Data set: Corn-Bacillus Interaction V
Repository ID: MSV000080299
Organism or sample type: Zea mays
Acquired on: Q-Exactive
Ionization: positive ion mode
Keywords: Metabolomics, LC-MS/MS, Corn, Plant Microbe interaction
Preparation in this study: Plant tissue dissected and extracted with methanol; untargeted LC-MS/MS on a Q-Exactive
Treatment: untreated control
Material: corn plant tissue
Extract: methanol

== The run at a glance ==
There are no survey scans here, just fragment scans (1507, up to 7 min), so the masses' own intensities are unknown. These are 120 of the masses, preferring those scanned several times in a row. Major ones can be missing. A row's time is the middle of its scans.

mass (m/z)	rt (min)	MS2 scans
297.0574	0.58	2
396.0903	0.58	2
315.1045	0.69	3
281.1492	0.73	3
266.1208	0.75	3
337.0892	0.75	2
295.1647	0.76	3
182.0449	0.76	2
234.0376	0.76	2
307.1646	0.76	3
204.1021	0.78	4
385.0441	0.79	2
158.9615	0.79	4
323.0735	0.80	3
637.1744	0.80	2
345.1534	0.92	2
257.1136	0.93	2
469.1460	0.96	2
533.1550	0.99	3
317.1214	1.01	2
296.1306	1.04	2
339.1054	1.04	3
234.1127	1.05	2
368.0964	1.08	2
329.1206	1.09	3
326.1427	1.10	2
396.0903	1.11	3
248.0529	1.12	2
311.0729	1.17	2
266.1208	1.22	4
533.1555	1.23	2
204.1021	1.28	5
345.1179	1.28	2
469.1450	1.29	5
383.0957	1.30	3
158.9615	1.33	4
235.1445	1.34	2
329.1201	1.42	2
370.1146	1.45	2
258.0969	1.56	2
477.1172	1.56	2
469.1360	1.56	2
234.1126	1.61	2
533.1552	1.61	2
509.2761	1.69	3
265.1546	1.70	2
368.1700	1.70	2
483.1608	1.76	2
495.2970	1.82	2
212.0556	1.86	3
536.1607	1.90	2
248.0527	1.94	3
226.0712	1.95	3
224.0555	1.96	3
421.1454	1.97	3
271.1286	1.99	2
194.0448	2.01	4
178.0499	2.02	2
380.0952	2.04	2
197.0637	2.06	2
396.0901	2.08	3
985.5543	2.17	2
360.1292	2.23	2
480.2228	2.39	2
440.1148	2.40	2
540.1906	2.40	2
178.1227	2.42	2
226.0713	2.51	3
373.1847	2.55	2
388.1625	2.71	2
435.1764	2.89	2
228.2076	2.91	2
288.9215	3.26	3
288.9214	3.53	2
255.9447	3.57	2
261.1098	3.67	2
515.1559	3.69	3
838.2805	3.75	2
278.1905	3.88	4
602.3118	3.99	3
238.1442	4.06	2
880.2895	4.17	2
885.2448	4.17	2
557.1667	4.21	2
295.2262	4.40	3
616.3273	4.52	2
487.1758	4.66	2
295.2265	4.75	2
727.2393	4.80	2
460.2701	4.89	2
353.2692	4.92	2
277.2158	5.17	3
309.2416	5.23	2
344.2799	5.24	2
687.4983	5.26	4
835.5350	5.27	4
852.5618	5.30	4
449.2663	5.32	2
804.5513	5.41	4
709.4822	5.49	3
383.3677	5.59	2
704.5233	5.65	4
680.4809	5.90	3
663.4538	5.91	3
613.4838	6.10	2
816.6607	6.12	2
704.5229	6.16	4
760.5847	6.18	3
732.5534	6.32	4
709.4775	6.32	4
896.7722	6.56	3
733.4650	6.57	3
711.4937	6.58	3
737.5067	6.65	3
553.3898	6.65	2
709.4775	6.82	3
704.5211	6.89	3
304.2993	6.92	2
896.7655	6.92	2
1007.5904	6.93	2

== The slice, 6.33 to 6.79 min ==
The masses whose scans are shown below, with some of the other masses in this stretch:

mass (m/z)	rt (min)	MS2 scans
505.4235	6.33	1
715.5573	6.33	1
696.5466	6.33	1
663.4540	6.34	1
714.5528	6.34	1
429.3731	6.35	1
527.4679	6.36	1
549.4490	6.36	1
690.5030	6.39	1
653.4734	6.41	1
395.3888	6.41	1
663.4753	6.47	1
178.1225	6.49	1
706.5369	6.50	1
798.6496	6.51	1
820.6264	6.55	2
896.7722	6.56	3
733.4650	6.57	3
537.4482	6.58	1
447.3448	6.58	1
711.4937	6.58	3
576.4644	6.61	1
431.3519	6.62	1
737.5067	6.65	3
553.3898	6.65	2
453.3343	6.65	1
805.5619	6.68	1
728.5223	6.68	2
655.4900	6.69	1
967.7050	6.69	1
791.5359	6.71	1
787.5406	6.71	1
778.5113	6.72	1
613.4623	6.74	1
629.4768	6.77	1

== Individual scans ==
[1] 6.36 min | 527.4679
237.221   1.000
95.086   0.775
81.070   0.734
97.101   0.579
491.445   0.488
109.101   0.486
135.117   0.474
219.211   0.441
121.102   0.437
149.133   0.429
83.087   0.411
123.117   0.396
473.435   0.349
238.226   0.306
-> C32H63O5+; most likely C32H62O5 as [M+H]+. No structure assigned.
Peak formulas, by exact mass:
- 81.070 = C6H9+
- 83.087 = C6H11+
- 95.086 = C7H11+
- 97.101 = C7H13+
- 109.101 = C8H13+
- 121.102 = C9H13+
- 123.117 = C9H15+
- 135.117 = C10H15+
- 149.133 = C11H17+
- 219.211 = C16H27+
- 237.221 = C16H29O+
- 473.435 = C32H57O2+ loss of 3 H2O
- 491.445 = C32H59O3+ loss of 2 H2O
Ranked candidates for C32H62O5 [M+H]+:
- 16-(16-hydroxyhexadecanoyloxy)hexadecanoic acid, O=C(O)CCCCCCCCCCCCCCCOC(=O)CCCCCCCCCCCCCCCO: 31%
- 16-hydroxyhexadecanoyl 16-hydroxyhexadecanoate, O=C(CCCCCCCCCCCCCCCO)OC(=O)CCCCCCCCCCCCCCCO: 5%
- something else: 64%

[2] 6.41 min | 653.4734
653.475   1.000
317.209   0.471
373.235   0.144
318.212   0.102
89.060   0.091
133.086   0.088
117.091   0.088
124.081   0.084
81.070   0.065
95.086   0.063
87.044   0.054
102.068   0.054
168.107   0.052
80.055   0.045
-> Ion formula probably C39H66NaO6+.
Peak formulas, by exact mass:
- 81.070 = C6H9+
- 87.044 = C4H7O2+
- 95.086 = C7H11+
- 117.091 = C6H13O2+
- 317.209 = C18H30NaO3+
- 373.235 = C21H34NaO4+
- 653.475 = C39H66NaO6+ (precursor)

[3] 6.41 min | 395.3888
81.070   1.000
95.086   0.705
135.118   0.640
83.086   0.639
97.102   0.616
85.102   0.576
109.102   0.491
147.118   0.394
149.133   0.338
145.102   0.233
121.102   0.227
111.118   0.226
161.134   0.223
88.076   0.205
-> Fragments with one fitting formula: 149.133 C11H17+, 88.076 C4H10NO+, 85.102 C6H13+, 83.086 C6H11+, 81.070 C6H9+. No formula scored well. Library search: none.

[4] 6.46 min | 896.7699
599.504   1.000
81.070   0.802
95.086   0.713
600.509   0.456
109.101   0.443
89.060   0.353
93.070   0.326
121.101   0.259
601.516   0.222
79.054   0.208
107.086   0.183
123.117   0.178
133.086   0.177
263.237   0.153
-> [M+NH4]+ of TG 54:6, C57H98O6 (rule-based lipid annotation).
Peak formulas, by exact mass:
- 79.054 = C6H7+
- 81.070 = C6H9+
- 93.070 = C7H9+
- 95.086 = C7H11+
- 107.086 = C8H11+
- 109.101 = C8H13+
- 121.101 = C9H13+
- 123.117 = C9H15+
- 263.237 = C18H31O+
- 599.504 = C39H67O4+

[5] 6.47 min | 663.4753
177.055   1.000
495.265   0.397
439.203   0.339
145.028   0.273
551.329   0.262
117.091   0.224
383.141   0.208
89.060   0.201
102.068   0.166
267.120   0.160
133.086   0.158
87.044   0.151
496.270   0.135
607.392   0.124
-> Fragments with one fitting formula: 133.086 C6H13O3+, 117.091 C6H13O2+, 89.060 C4H9O2+, 87.044 C4H7O2+. Possible markers: 133.086 (polyethylene glycol unit), 89.060 (polyethylene glycol unit). No formula scored well. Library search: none.

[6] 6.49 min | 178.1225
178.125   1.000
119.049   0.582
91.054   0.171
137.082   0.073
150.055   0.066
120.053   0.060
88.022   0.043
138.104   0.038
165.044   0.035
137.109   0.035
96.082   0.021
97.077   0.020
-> Losses from the precursor: C3H9N to 119.049. Tentative formulas, best first: C11H16NO+ 0.56. The first would be C11H15NO as [M+H]+. If C11H16NO+: peaks explained: 119.049 C8H7O+, 91.054 C7H7+. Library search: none.

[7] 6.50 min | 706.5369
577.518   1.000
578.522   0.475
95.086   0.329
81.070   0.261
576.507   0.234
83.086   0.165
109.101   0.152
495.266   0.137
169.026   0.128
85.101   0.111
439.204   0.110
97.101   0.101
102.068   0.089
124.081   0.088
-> C38H77NO8P+; most likely C38H73O8P as [M+NH4]+. No structure assigned. Likely class: Glycerophospholipids. Another ion of the same compound would help confirm this.
Peak formulas, by exact mass:
- 81.070 = C6H9+
- 83.086 = C6H11+
- 85.101 = C6H13+
- 95.086 = C7H11+
- 97.101 = C7H13+
- 109.101 = C8H13+
- 169.026 = C4H10O5P+
- 577.518 = C37H69O4+

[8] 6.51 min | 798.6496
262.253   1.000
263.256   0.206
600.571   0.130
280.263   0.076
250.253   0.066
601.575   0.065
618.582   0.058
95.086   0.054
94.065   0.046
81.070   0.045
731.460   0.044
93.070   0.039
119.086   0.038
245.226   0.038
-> Tentatively the lipid HexCer 40:2;O3 (C46H87NO9, [M+H]+).
Peak formulas, by exact mass:
- 81.070 = C6H9+
- 94.065 = C6H8N+
- 95.086 = C7H11+
- 250.253 = C17H32N+
- 262.253 = C18H32N+
- 280.263 = C18H34NO+
- 600.571 = C40H74NO2+
- 618.582 = C40H76NO3+

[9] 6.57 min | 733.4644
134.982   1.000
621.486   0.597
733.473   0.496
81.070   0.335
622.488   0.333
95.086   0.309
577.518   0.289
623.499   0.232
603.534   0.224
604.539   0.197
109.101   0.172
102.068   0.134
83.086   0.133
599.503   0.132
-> Fragments with one fitting formula: 109.101 C8H13+, 95.086 C7H11+, 83.086 C6H11+, 81.070 C6H9+. No formula scored well. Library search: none.

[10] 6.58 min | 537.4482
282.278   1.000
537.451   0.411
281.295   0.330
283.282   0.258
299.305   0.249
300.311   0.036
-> Tentative formulas, best first: C28H61N2O7+ 0.09. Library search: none.

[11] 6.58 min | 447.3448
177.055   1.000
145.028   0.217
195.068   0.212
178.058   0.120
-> [M+H]+ of C28H46O4; a weak lead is octadecyl (E)-3-(4-hydroxy-3-methoxyphenyl)prop-2-enoate, CCCCCCCCCCCCCCCCCCOC(=O)C=Cc1ccc(O)c(OC)c1 or something close to it.
Peak formulas, by exact mass:
- 145.028 = C9H5O2+
- 177.055 = C10H9O3+

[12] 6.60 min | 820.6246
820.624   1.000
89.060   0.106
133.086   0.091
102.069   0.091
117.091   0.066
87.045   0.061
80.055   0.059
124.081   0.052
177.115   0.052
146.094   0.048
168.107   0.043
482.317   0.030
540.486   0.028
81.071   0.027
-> Ion formula probably C48H87NO7P+. This scan alone may not settle the call.
Peak formulas, by exact mass:
- 81.071 = C6H9+
- 87.045 = C4H7O2+
- 117.091 = C6H13O2+
- 177.115 = C11H15NO+•
- 482.317 = C27H47O5P+•
- 820.624 = C48H87NO7P+ (precursor)

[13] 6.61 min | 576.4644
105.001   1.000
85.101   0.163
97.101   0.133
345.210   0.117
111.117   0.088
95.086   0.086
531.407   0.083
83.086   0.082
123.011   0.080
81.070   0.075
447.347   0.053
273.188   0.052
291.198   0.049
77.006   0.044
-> C32H66NO5S+; most likely C32H62O5S as [M+NH4]+. No structure assigned.
Peak formulas, by exact mass:
- 77.006 = C2H5OS+
- 81.070 = C6H9+
- 83.086 = C6H11+
- 85.101 = C6H13+
- 95.086 = C7H11+
- 97.101 = C7H13+
- 105.001 = C3H5O2S+
- 111.117 = C8H15+
- 123.011 = C3H7O3S+
- 273.188 = C15H29O2S+
- 291.198 = C15H31O3S+
- 531.407 = C30H59O5S+ loss of C2H7N
Ranked candidates for C32H62O5S [M+NH4]+:
- CCCCCCCCCCCCCCOC(=O)CCS(=O)CCC(=O)OCCCCCCCCCCCC (in silico): 19%
- something else: 81%

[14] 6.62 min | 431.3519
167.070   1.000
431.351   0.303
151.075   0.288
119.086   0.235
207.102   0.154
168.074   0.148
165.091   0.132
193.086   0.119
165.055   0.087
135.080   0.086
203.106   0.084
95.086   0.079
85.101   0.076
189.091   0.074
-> The ion is C28H47O3+.
Peak formulas, by exact mass:
- 85.101 = C6H13+
- 95.086 = C7H11+
- 119.086 = C9H11+
- 135.080 = C9H11O+
- 151.075 = C9H11O2+
- 165.055 = C9H9O3+
- 165.091 = C10H13O2+
- 167.070 = C9H11O3+
- 189.091 = C12H13O2+
- 193.086 = C11H13O3+
- 203.106 = C13H15O2+
- 207.102 = C12H15O3+
- 431.351 = C28H47O3+ (precursor)
Ranked candidates for C28H46O3 [M+H]+:
- CC(=CCC1=C(O)C(C)=C(C)C(=O)C1=O)CCCC(C)CCCC(C)CCCC(C)C: 12%
- CC1=C(C)C2=C(CCC(C)(CCCC(C)CCCC(C)CCCC(C)C)O2)C(=O)C1=O: 3%
- Cc1c(O)cc2c(c1C)OC(C)(CCCC(C)CCCC(C)CCCC(C)C)CC2=O: 3%
- something else: 82%

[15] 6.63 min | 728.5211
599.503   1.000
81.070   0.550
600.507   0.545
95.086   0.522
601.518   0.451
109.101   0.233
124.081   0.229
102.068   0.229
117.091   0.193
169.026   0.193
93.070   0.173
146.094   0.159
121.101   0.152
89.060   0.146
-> Ion formula probably C40H75NO8P+.
Peak formulas, by exact mass:
- 81.070 = C6H9+
- 93.070 = C7H9+
- 95.086 = C7H11+
- 109.101 = C8H13+
- 117.091 = C6H13O2+
- 121.101 = C9H13+
- 169.026 = C4H10O5P+
- 599.503 = C39H67O4+
- 601.518 = C39H69O4+

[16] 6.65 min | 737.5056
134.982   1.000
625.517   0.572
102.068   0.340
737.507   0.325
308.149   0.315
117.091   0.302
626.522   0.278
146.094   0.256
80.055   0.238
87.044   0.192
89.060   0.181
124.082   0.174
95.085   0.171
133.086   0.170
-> Fragments with one fitting formula: 133.086 C6H13O3+, 117.091 C6H13O2+, 95.085 C7H11+, 89.060 C4H9O2+, 87.044 C4H7O2+. Possible markers: 133.086 (polyethylene glycol unit), 89.060 (polyethylene glycol unit). No formula scored well. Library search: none.

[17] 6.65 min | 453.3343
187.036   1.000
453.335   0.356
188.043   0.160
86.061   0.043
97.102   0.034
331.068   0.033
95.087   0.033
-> The ion is C28H46NaO3+. Another ion of the same compound would help confirm this.
Peak formulas, by exact mass:
- 187.036 = C9H8NaO3+
- 453.335 = C28H46NaO3+ (precursor)

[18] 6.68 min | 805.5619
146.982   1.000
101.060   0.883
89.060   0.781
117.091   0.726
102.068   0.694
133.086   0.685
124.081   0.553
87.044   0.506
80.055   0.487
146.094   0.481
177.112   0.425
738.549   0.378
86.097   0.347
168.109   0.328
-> Fragments with one fitting formula: 117.091 C6H13O2+, 101.060 C5H9O2+, 89.060 C4H9O2+, 87.044 C4H7O2+, 86.097 C5H12N+. Possible markers: 89.060 (polyethylene glycol unit), 86.097 (leucine or isoleucine immonium). No formula scored well. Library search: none.

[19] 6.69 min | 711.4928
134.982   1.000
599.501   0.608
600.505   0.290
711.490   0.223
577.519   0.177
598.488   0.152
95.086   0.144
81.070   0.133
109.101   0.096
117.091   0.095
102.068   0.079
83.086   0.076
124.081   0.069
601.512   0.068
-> Appears at about the same time as scan 7, and the two masses fit one molecule, C38H73O8P, as [M+NH4]+ there and [M+Na]+ here. Without that clue: Ion formula probably C40H72O8P+.
Peak formulas, by exact mass:
- 81.070 = C6H9+
- 83.086 = C6H11+
- 95.086 = C7H11+
- 109.101 = C8H13+
- 117.091 = C6H13O2+
- 577.519 = C37H69O4+
- 599.501 = C39H67O4+
- 711.490 = C40H72O8P+ (precursor)

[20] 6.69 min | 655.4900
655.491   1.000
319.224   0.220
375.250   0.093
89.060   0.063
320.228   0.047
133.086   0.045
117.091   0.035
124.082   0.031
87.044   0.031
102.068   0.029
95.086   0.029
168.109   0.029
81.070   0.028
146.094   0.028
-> Ion formula probably C39H68NaO6+. This scan alone may not settle the call.
Peak formulas, by exact mass:
- 81.070 = C6H9+
- 87.044 = C4H7O2+
- 95.086 = C7H11+
- 117.091 = C6H13O2+
- 319.224 = C18H32NaO3+
- 375.250 = C21H36NaO4+
- 655.491 = C39H68NaO6+ (precursor)

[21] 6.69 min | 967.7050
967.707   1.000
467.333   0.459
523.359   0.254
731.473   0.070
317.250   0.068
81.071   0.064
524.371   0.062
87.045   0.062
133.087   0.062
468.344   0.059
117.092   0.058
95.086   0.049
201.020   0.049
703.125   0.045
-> Fragments with one fitting formula: 87.045 C4H7O2+, 81.071 C6H9+. No formula scored well. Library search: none.

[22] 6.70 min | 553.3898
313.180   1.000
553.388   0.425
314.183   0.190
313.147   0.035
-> Ion formula probably C30H58NaO5S+.
Peak formulas, by exact mass:
- 313.180 = C15H30NaO3S+
- 553.388 = C30H58NaO5S+ (precursor)
Ranked candidates for C30H58O5S [M+Na]+:
- Didodecyl 3,3'-sulphinylbispropionate, CCCCCCCCCCCCOC(=O)CC[S+]([O-])CCC(=O)OCCCCCCCCCCCC: 37%
- something else: 63%

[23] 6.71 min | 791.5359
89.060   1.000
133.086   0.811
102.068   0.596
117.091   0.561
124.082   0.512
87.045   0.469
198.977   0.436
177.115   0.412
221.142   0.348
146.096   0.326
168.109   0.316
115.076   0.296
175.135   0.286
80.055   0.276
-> Fragments with one fitting formula: 117.091 C6H13O2+, 89.060 C4H9O2+. Possible markers: 89.060 (polyethylene glycol unit). No formula scored well. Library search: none.

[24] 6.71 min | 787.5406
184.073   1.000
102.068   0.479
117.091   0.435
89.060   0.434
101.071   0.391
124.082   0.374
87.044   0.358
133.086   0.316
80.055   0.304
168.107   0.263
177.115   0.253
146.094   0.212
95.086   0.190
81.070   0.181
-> Fragments with one fitting formula: 133.086 C6H13O3+, 117.091 C6H13O2+, 101.071 C4H9N2O+, 95.086 C7H11+, 89.060 C4H9O2+, 87.044 C4H7O2+, 81.070 C6H9+. Possible markers: 133.086 (polyethylene glycol unit), 89.060 (polyethylene glycol unit). No formula scored well. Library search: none.

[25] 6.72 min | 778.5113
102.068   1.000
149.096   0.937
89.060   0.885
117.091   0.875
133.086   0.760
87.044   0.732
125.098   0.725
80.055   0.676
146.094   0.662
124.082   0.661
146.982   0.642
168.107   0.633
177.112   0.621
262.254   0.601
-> Ion formula probably C43H72NO11+. This scan alone may not settle the call.
Peak formulas, by exact mass:
- 87.044 = C4H7O2+
- 117.091 = C6H13O2+
- 149.096 = C10H13O+
- 262.254 = C18H32N+

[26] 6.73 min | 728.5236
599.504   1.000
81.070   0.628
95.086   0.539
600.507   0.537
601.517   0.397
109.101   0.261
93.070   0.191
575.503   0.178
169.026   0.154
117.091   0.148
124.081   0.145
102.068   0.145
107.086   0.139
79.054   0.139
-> Ion formula probably C40H75NO8P+.
Peak formulas, by exact mass:
- 79.054 = C6H7+
- 81.070 = C6H9+
- 93.070 = C7H9+
- 95.086 = C7H11+
- 107.086 = C8H11+
- 109.101 = C8H13+
- 117.091 = C6H13O2+
- 169.026 = C4H10O5P+
- 575.503 = C37H67O4+
- 599.504 = C39H67O4+
- 601.517 = C39H69O4+

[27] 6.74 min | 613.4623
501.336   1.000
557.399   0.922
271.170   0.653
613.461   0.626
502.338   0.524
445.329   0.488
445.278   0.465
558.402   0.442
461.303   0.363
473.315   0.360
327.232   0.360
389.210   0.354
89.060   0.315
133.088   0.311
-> Losses from the precursor: C4H8 to 557.399. Fragments with one fitting formula: 89.060 C4H9O2+. Possible markers: 89.060 (polyethylene glycol unit). No formula scored well. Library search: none.

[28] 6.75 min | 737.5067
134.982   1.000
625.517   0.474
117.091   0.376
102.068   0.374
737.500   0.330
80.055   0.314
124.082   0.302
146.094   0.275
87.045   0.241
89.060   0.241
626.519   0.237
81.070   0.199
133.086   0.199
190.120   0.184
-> Ion formula probably C40H75NaO8P+. Another ion of the same compound would help confirm this.
Peak formulas, by exact mass:
- 81.070 = C6H9+
- 87.045 = C4H7O2+
- 117.091 = C6H13O2+
- 134.982 = CH5NaO4P+

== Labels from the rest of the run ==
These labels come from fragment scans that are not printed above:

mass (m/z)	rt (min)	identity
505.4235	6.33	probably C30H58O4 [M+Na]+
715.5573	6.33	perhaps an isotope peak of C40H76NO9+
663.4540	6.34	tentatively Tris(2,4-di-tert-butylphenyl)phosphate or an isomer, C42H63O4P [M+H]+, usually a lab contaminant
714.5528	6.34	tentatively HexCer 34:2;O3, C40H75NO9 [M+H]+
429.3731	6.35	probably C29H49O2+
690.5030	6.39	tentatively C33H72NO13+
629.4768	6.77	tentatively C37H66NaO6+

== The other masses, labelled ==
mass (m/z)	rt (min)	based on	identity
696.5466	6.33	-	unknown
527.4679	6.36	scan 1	probably C32H62O5 [M+H]+
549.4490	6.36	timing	probably [M+Na]+ of the molecule that gives 527.4679 (C32H62O5)
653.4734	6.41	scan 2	tentatively C39H66NaO6+
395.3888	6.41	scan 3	unknown
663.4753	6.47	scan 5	unknown
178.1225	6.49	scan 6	unknown
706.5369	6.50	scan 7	probably C38H73O8P [M+NH4]+
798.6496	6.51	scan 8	tentatively HexCer 40:2;O3, C46H87NO9 [M+H]+
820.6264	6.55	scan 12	tentatively C48H87NO7P+
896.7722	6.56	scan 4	TG 54:6, C57H98O6 [M+NH4]+
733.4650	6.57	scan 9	unknown
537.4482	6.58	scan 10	unknown
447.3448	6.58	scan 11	tentatively octadecyl (E)-3-(4-hydroxy-3-methoxyphenyl)prop-2-enoate or an isomer, C28H46O4 [M+H]+
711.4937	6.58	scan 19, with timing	tentatively C40H72O8P+, though it may just be [M+Na]+ of the molecule that gives 706.5369 (C38H73O8P)
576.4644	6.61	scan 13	probably C32H62O5S [M+NH4]+
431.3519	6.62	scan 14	C28H47O3+
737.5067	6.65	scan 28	tentatively C40H75NaO8P+
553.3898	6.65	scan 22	tentatively C30H58NaO5S+
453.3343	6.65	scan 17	probably C28H46NaO3+
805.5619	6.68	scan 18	unknown
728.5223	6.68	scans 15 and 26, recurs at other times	tentatively C40H75NO8P+ (perhaps background, or a peak's tail)
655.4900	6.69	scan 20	tentatively C39H68NaO6+
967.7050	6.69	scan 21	unknown
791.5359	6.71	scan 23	unknown
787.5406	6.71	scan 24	unknown
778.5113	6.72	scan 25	tentatively C43H72NO11+
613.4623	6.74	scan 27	unknown

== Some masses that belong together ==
- At 6.36 min, 2 masses probably come from one molecule, C32H62O5: 527.4679 [M+H]+ and 549.4490 [M+Na]+.